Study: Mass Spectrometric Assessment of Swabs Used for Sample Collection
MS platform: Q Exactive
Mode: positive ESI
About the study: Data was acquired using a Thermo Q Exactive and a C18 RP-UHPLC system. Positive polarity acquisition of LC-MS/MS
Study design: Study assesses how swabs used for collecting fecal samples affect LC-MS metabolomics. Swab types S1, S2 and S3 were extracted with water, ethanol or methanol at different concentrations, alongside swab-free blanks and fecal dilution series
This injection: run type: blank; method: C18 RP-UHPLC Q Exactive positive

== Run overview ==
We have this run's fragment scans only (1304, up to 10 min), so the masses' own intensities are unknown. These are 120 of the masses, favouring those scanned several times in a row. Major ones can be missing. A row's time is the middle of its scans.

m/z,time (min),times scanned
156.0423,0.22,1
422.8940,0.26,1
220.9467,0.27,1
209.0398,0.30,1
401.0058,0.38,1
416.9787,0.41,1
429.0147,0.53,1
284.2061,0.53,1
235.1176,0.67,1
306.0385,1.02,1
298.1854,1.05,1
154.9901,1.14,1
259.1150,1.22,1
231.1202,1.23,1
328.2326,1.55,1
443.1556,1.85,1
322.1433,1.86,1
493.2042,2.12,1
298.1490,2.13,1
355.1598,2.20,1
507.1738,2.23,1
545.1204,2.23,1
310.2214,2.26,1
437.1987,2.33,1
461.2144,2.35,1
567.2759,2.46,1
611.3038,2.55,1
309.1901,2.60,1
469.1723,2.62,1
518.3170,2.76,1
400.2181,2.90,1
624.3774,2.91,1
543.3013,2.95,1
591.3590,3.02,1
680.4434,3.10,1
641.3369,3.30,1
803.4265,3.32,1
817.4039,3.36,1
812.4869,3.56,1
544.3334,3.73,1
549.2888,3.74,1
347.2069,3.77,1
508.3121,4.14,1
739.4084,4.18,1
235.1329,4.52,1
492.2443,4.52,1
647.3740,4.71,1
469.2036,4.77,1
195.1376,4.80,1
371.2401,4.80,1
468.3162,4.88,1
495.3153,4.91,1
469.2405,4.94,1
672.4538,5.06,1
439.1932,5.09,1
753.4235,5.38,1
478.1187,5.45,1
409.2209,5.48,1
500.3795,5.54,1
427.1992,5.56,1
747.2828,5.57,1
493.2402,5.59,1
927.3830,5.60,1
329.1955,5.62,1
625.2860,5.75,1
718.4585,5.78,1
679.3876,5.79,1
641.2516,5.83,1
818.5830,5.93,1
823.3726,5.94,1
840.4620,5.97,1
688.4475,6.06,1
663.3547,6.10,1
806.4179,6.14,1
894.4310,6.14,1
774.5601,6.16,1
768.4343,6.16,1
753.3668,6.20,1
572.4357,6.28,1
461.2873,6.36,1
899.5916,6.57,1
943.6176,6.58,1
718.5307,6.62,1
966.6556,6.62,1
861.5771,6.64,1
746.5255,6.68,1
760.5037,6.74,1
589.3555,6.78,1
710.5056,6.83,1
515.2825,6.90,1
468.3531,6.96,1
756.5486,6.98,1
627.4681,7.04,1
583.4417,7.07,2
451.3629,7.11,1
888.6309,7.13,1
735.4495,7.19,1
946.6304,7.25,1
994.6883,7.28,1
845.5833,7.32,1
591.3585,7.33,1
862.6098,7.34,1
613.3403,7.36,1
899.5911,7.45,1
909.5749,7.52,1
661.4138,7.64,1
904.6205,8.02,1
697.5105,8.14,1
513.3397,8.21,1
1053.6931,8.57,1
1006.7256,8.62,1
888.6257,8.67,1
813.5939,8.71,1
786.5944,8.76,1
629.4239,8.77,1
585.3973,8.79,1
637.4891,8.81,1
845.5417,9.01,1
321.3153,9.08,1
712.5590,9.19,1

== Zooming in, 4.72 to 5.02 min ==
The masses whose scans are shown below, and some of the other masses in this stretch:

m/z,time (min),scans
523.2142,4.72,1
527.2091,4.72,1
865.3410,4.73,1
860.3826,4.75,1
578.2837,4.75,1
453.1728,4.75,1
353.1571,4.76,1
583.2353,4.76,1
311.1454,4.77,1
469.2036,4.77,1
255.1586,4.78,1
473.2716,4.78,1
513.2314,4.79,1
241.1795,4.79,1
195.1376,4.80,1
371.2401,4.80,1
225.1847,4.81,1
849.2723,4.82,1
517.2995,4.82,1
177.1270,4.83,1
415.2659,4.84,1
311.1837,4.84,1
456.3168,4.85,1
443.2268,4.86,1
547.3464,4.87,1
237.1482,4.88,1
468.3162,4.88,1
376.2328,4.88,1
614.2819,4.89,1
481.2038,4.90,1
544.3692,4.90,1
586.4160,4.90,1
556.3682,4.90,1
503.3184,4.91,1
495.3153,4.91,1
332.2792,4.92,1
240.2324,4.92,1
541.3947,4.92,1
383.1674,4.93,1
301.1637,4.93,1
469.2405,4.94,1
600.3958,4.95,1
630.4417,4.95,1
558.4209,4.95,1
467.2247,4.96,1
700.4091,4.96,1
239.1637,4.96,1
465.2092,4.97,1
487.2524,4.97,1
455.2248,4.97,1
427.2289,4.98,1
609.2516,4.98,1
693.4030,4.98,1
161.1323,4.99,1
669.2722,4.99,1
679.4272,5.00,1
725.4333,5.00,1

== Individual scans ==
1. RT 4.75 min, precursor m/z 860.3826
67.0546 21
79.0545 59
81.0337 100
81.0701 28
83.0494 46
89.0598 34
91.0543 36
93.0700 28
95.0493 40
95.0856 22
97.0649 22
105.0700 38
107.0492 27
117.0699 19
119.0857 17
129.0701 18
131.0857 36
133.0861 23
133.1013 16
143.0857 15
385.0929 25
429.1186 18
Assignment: Small ions: 105.0700 C8H9+, 95.0493 C6H7O+, 83.0494 C5H7O+, 81.0337 C5H5O+, 79.0545 C6H7+.

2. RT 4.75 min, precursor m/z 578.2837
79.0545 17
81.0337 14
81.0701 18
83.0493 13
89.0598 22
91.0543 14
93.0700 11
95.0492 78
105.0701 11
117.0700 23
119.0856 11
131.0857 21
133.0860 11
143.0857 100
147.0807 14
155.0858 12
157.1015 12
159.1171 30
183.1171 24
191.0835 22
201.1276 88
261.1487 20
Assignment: Assigned product ions: 201.1276 C14H17O+, 159.1171 C12H15+, 143.0857 C11H11+, 95.0492 C6H7O+. Likely formula C26H40O13 ([M+NH4]+, ion C26H44NO13+).

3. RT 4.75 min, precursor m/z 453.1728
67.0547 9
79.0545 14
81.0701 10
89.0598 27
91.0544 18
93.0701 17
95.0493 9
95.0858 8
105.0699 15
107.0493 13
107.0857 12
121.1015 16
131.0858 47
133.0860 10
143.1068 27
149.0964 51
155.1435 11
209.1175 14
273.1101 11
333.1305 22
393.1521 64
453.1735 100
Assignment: Likely formula C20H30O10 ([M+Na]+, ion C20H30NaO10+). Likely class: Carboxylic acids and derivatives.
Candidates for C20H30O10 [M+Na]+, with the chance of each: CC(=O)OC(C)CC(CC(CC1CC(OC(C)=O)CC(=O)O1)OC(C)=O)OC(C)=O 0.24 | CC(=O)OCC1C(COC(C)=O)C(COC(C)=O)C(COC(C)=O)C1COC(C)=O 0.08 | something else 0.68

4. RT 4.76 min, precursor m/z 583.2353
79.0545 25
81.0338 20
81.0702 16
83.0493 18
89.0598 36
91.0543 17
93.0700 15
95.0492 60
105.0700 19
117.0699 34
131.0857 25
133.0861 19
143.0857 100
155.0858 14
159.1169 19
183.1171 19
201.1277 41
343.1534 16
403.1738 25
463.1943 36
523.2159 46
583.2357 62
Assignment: Neutral losses: C2H4O2 to 523.2159, C6H12O6 to 403.1738. Tentative composition C26H40NaO13+.

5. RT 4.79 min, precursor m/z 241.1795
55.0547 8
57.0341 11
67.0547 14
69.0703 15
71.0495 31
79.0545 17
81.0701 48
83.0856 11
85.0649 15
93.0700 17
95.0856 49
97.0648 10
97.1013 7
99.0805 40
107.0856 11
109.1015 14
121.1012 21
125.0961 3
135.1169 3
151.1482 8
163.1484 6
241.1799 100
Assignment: Level 3: related to FA 14:1, with +O -H2 (+13.9793 Da). 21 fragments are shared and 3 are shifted. Likely C14H24O3, observed as [M+H]+. The formula is firmer than the structure.

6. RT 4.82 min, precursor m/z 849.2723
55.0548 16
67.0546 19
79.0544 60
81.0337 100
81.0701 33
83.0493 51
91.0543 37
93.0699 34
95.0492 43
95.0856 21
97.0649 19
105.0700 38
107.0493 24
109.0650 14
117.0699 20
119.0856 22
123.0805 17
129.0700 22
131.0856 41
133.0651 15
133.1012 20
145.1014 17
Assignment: Small ions: 131.0856 C10H11+, 95.0492 C6H7O+, 83.0493 C5H7O+, 81.0337 C5H5O+, 79.0544 C6H7+.

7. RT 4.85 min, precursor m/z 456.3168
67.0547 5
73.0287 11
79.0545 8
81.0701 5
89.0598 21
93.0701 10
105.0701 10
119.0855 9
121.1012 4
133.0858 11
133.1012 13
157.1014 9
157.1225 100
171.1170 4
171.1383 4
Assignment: Assigned product ions: 157.1225 C9H17O2+, 119.0855 C9H11+, 105.0701 C8H9+, 93.0701 C7H9+, 89.0598 C4H9O2+, 73.0287 C3H5O2+. Likely formula C21H42O9 ([M+NH4]+, ion C21H46NO9+).
Candidates for C21H42O9 [M+NH4]+, with the chance of each: CCCCCCC(=O)OCCOCCOCCOCCOCCOCCOCCO 0.11 | something else 0.89

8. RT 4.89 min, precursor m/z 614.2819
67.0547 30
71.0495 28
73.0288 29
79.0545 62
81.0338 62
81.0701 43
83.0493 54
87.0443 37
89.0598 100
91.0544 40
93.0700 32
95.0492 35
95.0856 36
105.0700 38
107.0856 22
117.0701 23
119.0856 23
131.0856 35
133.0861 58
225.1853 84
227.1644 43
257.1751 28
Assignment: Tentative composition C29H44NO13+.

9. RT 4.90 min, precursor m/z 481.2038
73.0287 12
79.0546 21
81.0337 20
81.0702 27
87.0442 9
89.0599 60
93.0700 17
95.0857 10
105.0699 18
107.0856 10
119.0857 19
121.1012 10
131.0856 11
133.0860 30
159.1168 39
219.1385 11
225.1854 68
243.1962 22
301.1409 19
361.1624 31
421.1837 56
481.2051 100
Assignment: Neutral losses: C2H4O2 to 421.1837, C6H12O6 to 301.1409. Likely formula C22H34O10 ([M+Na]+, ion C22H34NaO10+).

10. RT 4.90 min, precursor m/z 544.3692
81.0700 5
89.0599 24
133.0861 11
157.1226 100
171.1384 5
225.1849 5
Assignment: Peaks explained: 171.1384 C10H19O2+, 157.1226 C9H17O2+, 89.0599 C4H9O2+. [M+NH4]+ of C25H50O11; a weak lead is CCCCCCC(=O)OCCOCCOCCOCCOCCOCCOCCOCCOCCO or something close to it.
Candidates for C25H50O11 [M+NH4]+, with the chance of each: CCCCCCC(=O)OCCOCCOCCOCCOCCOCCOCCOCCOCCO 0.40 | something else 0.60

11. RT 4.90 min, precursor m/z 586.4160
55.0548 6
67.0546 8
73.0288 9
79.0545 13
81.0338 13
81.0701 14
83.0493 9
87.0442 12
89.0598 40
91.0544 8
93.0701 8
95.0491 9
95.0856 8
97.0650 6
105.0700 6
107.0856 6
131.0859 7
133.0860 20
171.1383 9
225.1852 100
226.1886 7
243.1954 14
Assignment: Fragments: 225.1852 C14H25O2+, 89.0598 C4H9O2+. Likely formula C28H56O11 ([M+NH4]+, ion C28H60NO11+).

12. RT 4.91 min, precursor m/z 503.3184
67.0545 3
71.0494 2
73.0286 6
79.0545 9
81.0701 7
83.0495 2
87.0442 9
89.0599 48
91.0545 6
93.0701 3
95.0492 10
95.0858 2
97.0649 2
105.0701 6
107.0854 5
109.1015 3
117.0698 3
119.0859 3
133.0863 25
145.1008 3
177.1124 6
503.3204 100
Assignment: Small ions: 95.0492 C6H7O+, 89.0599 C4H9O2+, 87.0442 C4H7O2+, 81.0701 C6H9+, 79.0545 C6H7+.

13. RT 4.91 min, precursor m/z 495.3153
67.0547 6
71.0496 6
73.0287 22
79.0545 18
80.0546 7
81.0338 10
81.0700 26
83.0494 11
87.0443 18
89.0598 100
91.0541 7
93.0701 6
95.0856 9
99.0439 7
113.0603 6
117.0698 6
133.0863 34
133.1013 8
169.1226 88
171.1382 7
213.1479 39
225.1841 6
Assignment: Tentative composition C24H47O10+. This ion alone may not settle the call.

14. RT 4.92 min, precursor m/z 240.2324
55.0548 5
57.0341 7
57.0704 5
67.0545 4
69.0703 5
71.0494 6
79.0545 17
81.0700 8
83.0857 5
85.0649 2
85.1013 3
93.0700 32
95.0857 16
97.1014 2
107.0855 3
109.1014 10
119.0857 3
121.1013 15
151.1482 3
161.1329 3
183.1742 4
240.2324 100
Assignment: Tentative composition C15H30NO+.

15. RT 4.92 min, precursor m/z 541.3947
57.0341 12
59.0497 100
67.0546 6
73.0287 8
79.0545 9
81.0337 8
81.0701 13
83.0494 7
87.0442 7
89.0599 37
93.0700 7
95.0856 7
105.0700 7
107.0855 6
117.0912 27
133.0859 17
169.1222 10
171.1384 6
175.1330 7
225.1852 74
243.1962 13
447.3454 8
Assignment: Likely PPG (9), CC(O)COC(C)COC(C)COC(C)COC(C)COC(C)COC(C)COC(C)COC(C)CO or a close isomer (C27H56O10, [M+H]+). Likely class: Organooxygen compounds.
Candidates for C27H56O10 [M+H]+, with the chance of each: PPG (9), CC(O)COC(C)COC(C)COC(C)COC(C)COC(C)COC(C)COC(C)COC(C)CO 0.42 | something else 0.58

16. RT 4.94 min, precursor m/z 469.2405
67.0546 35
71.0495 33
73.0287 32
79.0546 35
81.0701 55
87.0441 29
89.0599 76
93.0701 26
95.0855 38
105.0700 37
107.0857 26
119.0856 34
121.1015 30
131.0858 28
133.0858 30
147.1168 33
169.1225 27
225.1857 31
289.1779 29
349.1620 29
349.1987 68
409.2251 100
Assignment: Neutral losses: C6H12O6 to 289.1779. Small ions: 105.0700 C8H9+, 95.0855 C7H11+, 89.0599 C4H9O2+, 81.0701 C6H9+, 67.0546 C5H7+.

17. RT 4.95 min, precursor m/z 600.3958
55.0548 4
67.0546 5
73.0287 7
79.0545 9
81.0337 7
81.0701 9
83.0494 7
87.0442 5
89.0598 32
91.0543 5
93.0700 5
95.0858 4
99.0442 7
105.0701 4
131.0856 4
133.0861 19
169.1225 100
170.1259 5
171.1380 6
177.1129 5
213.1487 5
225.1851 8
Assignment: Likely formula C28H54O12 ([M+NH4]+, ion C28H58NO12+).

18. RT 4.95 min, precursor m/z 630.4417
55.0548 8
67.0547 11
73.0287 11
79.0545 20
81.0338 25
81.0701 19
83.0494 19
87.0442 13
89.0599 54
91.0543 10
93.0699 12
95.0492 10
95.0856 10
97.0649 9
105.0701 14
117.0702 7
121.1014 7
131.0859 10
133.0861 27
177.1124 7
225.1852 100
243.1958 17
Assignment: Small ions: 89.0599 C4H9O2+, 83.0494 C5H7O+, 81.0701 C6H9+, 81.0338 C5H5O+, 79.0545 C6H7+. Tentative formulas, best first: C30H64NO12+ 0.20.

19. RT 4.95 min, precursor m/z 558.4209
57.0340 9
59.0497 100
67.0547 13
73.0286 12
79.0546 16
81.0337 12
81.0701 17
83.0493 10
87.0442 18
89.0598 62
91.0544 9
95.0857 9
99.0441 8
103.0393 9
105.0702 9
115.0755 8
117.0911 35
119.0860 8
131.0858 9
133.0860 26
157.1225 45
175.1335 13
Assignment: Comes out with scan 15, and together they fit one molecule, C27H56O10, as [M+H]+ there and [M+NH4]+ here. Fragment formulas: 89.0598 C4H9O2+, 59.0497 C3H7O+. [M+NH4]+ of C27H56O10, probably PPG (9), CC(O)COC(C)COC(C)COC(C)COC(C)COC(C)COC(C)COC(C)COC(C)CO. Likely class: Organooxygen compounds.
Candidates for C27H56O10 [M+NH4]+, with the chance of each: PPG (9), CC(O)COC(C)COC(C)COC(C)COC(C)COC(C)COC(C)COC(C)COC(C)CO 0.79 | something else 0.21

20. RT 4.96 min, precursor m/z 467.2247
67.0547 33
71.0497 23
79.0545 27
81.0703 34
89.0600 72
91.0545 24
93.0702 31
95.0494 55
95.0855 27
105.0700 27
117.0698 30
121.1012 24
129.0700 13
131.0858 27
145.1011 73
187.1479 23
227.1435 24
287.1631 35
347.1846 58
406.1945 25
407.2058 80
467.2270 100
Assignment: Fragment formulas: 145.1011 C11H13+, 89.0600 C4H9O2+. Likely formula C22H36O9 ([M+Na]+, ion C22H36NaO9+).

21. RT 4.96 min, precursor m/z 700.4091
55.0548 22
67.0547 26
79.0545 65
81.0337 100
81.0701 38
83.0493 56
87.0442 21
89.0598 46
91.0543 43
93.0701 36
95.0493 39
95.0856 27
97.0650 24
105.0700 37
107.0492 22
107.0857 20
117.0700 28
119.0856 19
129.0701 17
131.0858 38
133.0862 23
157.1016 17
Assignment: Tentative composition C30H63NNaO15+. This ion alone may not settle the call.

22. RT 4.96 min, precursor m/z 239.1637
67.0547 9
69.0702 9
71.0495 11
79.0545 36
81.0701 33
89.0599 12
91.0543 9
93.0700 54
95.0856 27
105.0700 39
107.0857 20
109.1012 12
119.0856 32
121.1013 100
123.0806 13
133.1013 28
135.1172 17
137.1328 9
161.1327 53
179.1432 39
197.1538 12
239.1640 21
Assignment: Assigned product ions: 179.1432 C12H19O+, 161.1327 C12H17+, 121.1013 C9H13+, 105.0700 C8H9+, 93.0700 C7H9+, 79.0545 C6H7+. Likely formula C14H22O3 ([M+H]+, ion C14H23O3+).

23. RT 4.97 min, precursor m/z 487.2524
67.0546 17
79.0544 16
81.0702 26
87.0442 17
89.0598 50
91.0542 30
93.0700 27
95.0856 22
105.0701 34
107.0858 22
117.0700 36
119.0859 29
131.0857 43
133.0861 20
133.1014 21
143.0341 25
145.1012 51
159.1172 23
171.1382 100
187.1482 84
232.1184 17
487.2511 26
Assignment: Small ions: 171.1382 C10H19O2+, 145.1012 C11H13+, 131.0857 C10H11+, 117.0700 C9H9+, 89.0598 C4H9O2+. Tentative formulas, best first: C24H39O10+ 0.34.

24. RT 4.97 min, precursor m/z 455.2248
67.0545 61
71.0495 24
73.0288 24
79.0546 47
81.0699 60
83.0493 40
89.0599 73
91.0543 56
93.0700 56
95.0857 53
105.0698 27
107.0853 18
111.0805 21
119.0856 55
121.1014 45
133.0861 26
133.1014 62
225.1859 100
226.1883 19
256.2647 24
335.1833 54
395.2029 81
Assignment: Small ions: 93.0700 C7H9+, 91.0543 C7H7+, 89.0599 C4H9O2+, 81.0699 C6H9+, 67.0545 C5H7+.

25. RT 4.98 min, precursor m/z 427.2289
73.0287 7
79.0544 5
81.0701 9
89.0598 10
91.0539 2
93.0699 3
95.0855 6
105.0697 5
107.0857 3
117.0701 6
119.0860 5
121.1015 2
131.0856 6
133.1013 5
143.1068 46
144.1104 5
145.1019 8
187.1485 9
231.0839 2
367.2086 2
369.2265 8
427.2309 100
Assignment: Small ions: 145.1019 C11H13+, 143.1068 C8H15O2+, 89.0598 C4H9O2+, 81.0701 C6H9+, 73.0287 C3H5O2+. Tentative formulas, best first: C26H35O3S+ 0.19.

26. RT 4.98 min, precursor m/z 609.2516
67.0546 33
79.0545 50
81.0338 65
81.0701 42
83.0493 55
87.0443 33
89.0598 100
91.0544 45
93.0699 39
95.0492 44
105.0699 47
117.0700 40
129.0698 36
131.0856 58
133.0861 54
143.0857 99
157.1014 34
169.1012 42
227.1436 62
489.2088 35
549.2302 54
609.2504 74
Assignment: Neutral losses: C2H4O2 to 549.2302. Likely formula C28H42O13 ([M+Na]+, ion C28H42NaO13+).

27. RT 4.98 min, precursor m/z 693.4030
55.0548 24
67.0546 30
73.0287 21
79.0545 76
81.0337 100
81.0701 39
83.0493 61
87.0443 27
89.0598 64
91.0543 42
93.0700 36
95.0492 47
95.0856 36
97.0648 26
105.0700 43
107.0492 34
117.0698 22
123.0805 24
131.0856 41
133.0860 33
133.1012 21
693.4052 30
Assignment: [M+Na]+ of C32H62O14; best candidate, uncertain: CCCCCCCCCC(=O)OCCOCCOCCOCCOCCOCCOCCOCCOCCOCCOCC(=O)O.
Candidates for C32H62O14 [M+Na]+, with the chance of each: CCCCCCCCCC(=O)OCCOCCOCCOCCOCCOCCOCCOCCOCCOCCOCC(=O)O 0.55 | something else 0.45

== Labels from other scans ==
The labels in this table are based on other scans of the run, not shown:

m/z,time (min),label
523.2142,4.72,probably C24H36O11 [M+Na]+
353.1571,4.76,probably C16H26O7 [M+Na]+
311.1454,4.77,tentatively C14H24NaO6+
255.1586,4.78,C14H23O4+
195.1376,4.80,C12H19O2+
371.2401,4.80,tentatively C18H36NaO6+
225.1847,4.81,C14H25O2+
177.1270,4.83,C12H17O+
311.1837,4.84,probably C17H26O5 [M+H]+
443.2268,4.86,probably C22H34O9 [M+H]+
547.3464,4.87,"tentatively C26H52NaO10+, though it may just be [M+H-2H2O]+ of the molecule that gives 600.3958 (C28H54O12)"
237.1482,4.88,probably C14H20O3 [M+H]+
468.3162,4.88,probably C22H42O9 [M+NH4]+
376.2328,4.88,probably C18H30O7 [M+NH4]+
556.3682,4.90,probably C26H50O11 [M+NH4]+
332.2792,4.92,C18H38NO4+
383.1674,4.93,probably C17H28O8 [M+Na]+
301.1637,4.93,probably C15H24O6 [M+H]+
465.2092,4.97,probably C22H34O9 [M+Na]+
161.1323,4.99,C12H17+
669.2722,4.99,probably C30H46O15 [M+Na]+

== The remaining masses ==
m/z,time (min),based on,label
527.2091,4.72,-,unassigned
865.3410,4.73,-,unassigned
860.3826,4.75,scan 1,unassigned
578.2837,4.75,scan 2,probably C26H40O13 [M+NH4]+
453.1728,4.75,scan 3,probably C20H30O10 [M+Na]+
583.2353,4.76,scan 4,tentatively C26H40NaO13+
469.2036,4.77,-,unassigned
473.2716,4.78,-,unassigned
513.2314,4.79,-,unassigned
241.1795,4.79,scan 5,probably C14H24O3 [M+H]+
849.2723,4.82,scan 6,unassigned
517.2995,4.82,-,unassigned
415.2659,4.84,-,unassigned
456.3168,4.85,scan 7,probably C21H42O9 [M+NH4]+
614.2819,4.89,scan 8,tentatively C29H44NO13+
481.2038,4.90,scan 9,probably C22H34O10 [M+Na]+
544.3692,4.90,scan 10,"tentatively CCCCCCC(=O)OCCOCCOCCOCCOCCOCCOCCOCCOCCO or an isomer, C25H50O11 [M+NH4]+, usually a lab contaminant"
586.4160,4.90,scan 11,probably C28H56O11 [M+NH4]+
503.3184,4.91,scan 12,unassigned
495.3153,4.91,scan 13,tentatively C24H47O10+
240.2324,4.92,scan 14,tentatively C15H30NO+
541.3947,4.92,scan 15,"likely PPG (9) or an isomer, C27H56O10 [M+H]+, usually a lab contaminant"
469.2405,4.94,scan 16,unassigned
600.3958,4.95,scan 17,probably C28H54O12 [M+NH4]+
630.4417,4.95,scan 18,unassigned
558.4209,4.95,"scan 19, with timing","probably [M+NH4]+ of the molecule that gives 541.3947 (likely PPG (9) or an isomer), usually a lab contaminant"
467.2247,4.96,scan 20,probably C22H36O9 [M+Na]+
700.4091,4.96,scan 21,tentatively C30H63NNaO15+
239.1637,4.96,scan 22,probably C14H22O3 [M+H]+
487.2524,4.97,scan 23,unassigned
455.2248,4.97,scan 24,unassigned
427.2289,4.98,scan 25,unassigned
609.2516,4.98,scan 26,probably C28H42O13 [M+Na]+
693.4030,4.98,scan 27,"tentatively CCCCCCCCCC(=O)OCCOCCOCCOCCOCCOCCOCCOCCOCCOCCOCC(=O)O, C32H62O14 [M+Na]+, usually a lab contaminant"
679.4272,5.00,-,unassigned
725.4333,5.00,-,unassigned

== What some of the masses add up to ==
- At 4.92 min, 2 masses probably come from one molecule, likely PPG (9) or an isomer (C27H56O10), usually a lab contaminant: 541.3947 [M+H]+ and 558.4209 [M+NH4]+.